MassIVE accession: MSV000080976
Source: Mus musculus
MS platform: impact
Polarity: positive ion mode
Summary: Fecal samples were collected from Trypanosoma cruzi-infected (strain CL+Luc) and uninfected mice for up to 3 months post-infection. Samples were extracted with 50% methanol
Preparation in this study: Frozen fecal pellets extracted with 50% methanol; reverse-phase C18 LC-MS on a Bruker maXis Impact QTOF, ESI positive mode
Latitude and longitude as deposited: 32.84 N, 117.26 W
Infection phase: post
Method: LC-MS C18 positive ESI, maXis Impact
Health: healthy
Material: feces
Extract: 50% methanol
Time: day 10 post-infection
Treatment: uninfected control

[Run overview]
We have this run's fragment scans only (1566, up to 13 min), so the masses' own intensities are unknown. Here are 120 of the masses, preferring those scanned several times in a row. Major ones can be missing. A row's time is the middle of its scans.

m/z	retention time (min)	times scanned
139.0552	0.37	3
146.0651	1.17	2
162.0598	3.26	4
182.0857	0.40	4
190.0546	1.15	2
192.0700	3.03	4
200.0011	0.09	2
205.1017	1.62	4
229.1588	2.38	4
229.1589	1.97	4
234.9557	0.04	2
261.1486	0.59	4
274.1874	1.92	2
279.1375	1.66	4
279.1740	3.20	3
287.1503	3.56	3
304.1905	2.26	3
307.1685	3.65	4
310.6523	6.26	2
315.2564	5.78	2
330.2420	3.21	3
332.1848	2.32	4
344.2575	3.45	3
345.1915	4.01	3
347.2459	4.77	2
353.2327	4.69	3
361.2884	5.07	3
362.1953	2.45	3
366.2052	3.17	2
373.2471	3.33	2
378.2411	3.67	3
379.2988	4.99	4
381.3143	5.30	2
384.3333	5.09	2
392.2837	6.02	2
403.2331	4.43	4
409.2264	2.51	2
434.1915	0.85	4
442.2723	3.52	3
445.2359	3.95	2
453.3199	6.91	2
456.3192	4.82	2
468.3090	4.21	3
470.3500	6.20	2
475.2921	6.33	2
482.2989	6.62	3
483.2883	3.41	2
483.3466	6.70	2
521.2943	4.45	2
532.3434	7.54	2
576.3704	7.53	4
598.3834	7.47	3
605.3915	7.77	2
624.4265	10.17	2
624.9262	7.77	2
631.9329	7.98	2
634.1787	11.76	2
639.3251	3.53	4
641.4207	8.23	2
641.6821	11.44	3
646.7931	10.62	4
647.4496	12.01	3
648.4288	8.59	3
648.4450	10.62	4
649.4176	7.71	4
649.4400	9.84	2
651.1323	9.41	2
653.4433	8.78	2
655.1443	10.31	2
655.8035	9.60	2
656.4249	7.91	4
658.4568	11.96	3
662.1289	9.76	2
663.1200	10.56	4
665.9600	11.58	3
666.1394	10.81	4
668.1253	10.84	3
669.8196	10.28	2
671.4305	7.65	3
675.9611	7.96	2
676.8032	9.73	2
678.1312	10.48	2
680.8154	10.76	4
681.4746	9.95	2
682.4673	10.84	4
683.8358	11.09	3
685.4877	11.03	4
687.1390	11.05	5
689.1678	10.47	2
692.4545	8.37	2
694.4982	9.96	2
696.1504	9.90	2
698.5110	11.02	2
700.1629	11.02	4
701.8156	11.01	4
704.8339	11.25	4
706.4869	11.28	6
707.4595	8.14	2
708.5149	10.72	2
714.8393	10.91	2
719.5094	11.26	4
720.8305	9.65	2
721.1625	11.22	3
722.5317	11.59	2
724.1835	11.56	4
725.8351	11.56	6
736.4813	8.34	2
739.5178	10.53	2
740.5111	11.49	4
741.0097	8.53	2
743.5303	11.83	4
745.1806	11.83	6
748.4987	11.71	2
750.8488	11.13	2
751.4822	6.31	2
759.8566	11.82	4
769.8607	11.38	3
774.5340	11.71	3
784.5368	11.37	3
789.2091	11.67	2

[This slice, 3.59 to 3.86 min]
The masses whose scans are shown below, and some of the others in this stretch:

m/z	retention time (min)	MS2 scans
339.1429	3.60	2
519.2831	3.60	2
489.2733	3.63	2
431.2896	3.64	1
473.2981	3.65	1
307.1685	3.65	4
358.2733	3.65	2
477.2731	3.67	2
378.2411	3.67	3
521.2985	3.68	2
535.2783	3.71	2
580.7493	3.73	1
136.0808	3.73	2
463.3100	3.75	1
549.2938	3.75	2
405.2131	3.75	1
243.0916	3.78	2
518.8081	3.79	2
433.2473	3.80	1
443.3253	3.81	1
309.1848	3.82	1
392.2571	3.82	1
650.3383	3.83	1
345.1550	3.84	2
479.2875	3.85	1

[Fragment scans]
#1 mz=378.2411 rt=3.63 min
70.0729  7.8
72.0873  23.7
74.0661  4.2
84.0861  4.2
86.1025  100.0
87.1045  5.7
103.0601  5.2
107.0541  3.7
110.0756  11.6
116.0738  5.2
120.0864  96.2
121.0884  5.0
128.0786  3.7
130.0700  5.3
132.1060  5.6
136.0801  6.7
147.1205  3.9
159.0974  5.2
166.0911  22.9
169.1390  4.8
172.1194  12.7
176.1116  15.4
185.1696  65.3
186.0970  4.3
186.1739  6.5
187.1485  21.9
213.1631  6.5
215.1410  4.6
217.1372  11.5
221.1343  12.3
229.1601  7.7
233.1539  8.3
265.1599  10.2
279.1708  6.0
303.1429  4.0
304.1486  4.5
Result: Ion formula probably C20H32N3O4+. Some main peaks are unassigned, so the spectrum may be mixed.

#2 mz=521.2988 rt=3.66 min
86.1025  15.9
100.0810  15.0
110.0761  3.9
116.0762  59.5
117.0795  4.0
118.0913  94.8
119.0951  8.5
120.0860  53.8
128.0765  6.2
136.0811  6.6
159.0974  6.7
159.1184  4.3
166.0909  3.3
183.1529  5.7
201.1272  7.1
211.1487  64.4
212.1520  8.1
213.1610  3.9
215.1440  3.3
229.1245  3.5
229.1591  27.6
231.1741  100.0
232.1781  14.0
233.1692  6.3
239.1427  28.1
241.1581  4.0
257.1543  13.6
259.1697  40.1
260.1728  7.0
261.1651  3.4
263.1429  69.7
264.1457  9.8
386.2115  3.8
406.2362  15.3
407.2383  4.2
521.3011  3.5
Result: Ion formula probably C26H41N4O7+.
Fragment ions: 159.1184 C12H15+; 211.1487 C16H19+; 229.1591 C16H21O+; 257.1543 C17H21O2+; 259.1697 C17H23O2+; 406.2362 C21H32N3O5+ (C5H9NO2 lost); 521.3011 C26H41N4O7+ (precursor)

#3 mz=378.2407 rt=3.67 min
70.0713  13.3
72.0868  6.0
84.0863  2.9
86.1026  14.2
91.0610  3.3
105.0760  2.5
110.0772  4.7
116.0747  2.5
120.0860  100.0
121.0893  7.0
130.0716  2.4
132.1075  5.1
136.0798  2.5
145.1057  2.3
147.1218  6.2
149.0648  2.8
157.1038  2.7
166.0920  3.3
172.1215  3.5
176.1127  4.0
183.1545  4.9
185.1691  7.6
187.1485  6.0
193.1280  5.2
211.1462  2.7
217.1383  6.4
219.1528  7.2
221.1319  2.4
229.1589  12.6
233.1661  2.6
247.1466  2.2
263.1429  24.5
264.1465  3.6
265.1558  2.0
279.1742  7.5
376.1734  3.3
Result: Ion formula probably C20H32N3O4+. Some main peaks are unassigned, so the spectrum may be mixed.

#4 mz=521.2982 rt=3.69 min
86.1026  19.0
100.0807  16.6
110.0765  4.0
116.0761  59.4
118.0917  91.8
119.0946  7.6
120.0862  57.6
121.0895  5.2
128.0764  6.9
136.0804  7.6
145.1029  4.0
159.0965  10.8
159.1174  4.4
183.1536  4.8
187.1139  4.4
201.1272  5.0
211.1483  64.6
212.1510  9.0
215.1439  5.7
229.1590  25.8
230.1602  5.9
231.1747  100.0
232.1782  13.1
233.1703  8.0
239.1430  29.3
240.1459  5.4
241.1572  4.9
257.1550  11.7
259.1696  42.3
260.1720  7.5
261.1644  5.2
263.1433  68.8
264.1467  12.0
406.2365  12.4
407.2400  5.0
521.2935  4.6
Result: Ion formula probably C26H41N4O7+.
Fragment ions: 159.1174 C12H15+; 187.1139 C13H15O+; 211.1483 C16H19+; 215.1439 C15H19O+; 229.1590 C16H21O+; 231.1747 C16H23O+; 241.1572 C12H21N2O3+; 257.1550 C17H21O2+; 259.1696 C17H23O2+; 261.1644 C20H21+; 406.2365 C21H32N3O5+ (C5H9NO2 lost)

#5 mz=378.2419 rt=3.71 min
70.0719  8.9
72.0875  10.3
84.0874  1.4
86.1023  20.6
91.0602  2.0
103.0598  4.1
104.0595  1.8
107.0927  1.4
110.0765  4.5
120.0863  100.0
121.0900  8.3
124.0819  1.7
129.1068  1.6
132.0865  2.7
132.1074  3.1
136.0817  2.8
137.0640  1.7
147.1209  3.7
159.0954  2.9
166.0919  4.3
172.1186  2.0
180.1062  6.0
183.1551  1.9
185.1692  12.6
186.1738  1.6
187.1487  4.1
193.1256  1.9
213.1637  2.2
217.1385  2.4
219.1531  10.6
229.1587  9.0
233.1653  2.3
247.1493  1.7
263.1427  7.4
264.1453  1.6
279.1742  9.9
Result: Composition C20H32N3O4+; not identified further. This scan alone may not settle the call. Some main peaks are unassigned, so the spectrum may be mixed.

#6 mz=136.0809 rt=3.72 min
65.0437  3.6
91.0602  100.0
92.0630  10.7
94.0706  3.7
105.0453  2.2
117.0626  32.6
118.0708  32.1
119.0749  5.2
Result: Losses from the precursor: H2O to 118.0708, CH3NO to 91.0602.

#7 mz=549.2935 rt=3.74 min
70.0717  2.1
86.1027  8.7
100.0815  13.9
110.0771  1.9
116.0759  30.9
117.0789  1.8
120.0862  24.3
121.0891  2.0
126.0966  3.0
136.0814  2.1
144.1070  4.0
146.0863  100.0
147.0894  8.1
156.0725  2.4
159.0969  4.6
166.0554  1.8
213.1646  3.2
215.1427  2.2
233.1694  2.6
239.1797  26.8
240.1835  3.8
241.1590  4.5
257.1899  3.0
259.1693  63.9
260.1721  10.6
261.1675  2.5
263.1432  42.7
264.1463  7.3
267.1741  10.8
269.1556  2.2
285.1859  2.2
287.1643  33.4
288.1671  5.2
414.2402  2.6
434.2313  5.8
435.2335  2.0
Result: Ion formula probably C27H41N4O8+.
Fragment ions: 239.1797 C18H23+; 241.1590 C17H21O+; 434.2313 C22H32N3O6+ (C5H9NO2 lost)

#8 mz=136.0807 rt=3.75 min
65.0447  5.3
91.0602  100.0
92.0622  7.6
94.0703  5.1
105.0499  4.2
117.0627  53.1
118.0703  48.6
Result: Losses from the precursor: H2O to 118.0703, CH3NO to 91.0602.

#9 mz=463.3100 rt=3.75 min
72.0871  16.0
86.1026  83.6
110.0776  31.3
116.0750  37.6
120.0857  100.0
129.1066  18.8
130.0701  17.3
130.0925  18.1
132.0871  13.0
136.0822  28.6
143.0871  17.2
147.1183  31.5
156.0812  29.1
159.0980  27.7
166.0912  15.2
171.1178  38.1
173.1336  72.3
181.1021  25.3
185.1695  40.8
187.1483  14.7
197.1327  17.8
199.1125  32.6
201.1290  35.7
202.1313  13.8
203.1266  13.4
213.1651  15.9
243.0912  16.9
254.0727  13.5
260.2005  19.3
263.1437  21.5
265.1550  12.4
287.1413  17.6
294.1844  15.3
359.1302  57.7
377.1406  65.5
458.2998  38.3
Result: Fragments with one fitting formula: 147.1183 C11H15+, 143.0871 C11H11+.

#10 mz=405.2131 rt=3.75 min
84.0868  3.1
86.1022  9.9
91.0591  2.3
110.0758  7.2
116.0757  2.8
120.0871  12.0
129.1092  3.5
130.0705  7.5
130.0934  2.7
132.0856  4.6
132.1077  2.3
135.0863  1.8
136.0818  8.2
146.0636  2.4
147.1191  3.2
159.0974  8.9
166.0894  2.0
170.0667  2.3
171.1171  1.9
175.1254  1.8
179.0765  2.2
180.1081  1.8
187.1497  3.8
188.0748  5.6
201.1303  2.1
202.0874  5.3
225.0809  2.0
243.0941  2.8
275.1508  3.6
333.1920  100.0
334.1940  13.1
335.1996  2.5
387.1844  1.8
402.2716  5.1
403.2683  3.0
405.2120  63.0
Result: Likely formula C17H34O9 ([M+Na]+, ion C17H34NaO9+).
Chance of each structure for C17H34O9 [M+Na]+: 24% CCOCCOCCOCCOCCOCCOCCOCCC(=O)O; 76% not listed

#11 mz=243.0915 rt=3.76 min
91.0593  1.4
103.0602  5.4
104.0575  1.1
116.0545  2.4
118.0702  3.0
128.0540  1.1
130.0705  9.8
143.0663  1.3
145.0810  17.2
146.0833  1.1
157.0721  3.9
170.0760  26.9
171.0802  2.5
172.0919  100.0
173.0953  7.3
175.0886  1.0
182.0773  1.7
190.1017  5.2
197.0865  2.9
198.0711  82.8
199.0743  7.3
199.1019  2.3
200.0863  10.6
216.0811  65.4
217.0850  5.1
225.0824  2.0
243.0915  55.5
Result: [M+H]+ of C12H10N4O2, probably lumichrome, Cc1cc2nc3[nH]c(=O)[nH]c(=O)c3nc2cc1C. Some main peaks are unassigned, so the spectrum may be mixed.

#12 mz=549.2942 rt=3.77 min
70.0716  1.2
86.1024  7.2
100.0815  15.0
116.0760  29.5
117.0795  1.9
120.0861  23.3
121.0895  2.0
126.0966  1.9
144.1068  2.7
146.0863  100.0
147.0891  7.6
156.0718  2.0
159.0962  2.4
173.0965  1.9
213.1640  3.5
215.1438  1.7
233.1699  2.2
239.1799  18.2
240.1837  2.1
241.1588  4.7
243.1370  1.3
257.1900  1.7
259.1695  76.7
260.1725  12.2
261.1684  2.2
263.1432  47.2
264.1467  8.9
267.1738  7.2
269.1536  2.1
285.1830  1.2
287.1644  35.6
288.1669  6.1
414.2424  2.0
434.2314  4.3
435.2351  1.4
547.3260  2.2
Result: Ion formula probably C27H41N4O8+.

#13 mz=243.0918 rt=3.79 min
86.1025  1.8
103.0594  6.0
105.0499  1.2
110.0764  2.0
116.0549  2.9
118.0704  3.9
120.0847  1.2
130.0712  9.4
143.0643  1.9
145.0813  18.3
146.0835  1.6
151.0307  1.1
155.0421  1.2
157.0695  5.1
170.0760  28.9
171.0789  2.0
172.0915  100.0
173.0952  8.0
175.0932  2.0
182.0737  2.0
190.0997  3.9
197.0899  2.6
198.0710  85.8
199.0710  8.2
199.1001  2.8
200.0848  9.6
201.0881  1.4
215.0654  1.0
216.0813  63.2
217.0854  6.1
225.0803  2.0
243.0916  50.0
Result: [M+H]+ of C12H10N4O2, probably lumichrome, Cc1cc2nc3[nH]c(=O)[nH]c(=O)c3nc2cc1C. Some main peaks are unassigned, so the spectrum may be mixed.

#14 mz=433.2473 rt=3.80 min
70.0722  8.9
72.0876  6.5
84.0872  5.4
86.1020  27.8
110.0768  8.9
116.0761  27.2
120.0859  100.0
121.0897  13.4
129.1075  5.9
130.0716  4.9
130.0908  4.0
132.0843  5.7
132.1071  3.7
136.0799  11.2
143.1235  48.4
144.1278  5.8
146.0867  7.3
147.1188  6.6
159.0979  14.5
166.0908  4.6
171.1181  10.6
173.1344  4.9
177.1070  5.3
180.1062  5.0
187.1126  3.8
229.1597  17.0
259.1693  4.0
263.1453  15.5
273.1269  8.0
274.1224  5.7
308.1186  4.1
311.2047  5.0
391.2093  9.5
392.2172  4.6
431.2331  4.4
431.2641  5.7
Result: Ion formula probably C22H33N4O5+.

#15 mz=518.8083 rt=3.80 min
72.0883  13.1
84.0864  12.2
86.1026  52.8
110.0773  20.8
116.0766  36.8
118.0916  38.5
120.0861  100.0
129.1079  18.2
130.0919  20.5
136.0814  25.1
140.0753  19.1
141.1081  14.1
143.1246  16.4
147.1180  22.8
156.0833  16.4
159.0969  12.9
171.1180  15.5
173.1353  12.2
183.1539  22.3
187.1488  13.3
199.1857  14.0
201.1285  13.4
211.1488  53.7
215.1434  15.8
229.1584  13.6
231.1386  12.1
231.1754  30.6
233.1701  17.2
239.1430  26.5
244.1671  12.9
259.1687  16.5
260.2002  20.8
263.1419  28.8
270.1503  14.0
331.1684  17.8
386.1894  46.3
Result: Fragments with one fitting formula: 171.1180 C13H15+, 147.1180 C11H15+.

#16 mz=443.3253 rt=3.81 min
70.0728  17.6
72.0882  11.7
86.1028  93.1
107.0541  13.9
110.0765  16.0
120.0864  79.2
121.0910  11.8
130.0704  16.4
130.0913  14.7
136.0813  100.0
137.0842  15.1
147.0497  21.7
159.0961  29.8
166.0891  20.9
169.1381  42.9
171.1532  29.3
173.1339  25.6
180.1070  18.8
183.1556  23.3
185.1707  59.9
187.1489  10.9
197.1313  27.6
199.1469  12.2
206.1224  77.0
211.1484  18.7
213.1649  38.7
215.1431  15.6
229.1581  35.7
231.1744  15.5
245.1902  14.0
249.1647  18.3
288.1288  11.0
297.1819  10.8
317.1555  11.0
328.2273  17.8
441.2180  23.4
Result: Fragments with one fitting formula: 173.1339 C13H17+.

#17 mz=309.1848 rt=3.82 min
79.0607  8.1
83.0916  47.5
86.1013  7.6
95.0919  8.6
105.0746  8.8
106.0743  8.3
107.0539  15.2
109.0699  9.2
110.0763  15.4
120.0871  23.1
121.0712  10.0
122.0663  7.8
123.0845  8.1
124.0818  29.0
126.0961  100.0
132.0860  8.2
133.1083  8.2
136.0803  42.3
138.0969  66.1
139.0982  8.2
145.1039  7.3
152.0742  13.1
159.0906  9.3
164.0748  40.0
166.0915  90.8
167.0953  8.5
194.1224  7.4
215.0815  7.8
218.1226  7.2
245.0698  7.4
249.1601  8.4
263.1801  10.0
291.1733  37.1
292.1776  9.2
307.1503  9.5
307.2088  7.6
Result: Losses from the precursor: H2O to 291.1733.

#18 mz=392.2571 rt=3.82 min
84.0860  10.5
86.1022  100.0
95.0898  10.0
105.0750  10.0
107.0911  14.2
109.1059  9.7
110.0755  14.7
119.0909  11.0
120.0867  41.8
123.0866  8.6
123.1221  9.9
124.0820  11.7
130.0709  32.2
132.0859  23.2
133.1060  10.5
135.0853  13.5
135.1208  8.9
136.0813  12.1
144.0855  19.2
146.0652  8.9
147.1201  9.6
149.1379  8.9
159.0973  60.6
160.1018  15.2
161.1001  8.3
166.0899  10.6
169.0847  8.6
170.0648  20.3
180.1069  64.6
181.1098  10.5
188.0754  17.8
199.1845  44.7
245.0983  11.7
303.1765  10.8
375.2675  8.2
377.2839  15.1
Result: Likely formula C21H33N3O4 ([M+H]+, ion C21H34N3O4+). Some main peaks are unassigned, so the spectrum may be mixed.

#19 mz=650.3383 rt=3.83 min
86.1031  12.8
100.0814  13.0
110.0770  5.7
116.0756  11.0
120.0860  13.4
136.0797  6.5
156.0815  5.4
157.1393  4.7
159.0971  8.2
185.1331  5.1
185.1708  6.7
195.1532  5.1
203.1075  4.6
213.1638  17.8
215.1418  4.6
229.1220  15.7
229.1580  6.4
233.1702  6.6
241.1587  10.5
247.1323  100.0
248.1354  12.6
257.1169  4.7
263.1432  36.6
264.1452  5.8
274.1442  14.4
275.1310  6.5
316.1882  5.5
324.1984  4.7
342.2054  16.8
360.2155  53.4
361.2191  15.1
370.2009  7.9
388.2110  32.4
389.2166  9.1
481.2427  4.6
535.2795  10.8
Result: Likely formula C31H47N5O10 ([M+H]+, ion C31H48N5O10+). Class: Carboxylic acids and derivatives.
Fragment ions: 156.0815 C11H10N+; 185.1331 C14H17+; 203.1075 C13H15O2+; 213.1638 C16H21+; 215.1418 C10H19N2O3+; 274.1442 C16H20NO3+; 316.1882 C14H26N3O5+; 324.1984 C21H26NO2+; 360.2155 C16H30N3O6+; 481.2427 C25H37O9+ (C6H11N5O lost); 535.2795 C26H39N4O8+ (C5H9NO2 lost)

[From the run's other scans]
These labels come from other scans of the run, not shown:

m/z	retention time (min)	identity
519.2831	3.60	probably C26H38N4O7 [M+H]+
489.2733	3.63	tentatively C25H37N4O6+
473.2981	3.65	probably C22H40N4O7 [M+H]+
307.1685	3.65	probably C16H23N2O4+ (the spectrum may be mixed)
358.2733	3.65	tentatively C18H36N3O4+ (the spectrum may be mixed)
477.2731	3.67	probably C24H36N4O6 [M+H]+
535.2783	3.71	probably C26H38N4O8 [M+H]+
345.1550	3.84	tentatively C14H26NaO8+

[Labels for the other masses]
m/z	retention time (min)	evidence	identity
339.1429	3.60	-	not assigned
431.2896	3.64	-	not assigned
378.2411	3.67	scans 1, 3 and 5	tentatively C20H32N3O4+ (the spectrum may be mixed)
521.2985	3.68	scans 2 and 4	tentatively C26H41N4O7+
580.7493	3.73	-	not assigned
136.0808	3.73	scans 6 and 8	not assigned
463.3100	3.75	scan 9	not assigned
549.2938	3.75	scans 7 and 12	tentatively C27H41N4O8+
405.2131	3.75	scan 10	probably C17H34O9 [M+Na]+
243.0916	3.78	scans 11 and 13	likely lumichrome, C12H10N4O2 [M+H]+ (the spectrum may be mixed)
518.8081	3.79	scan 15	not assigned
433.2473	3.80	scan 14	tentatively C22H33N4O5+
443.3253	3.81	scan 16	not assigned
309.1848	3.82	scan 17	not assigned
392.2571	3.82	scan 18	probably C21H33N3O4 [M+H]+ (the spectrum may be mixed)
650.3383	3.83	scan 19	probably C31H47N5O10 [M+H]+
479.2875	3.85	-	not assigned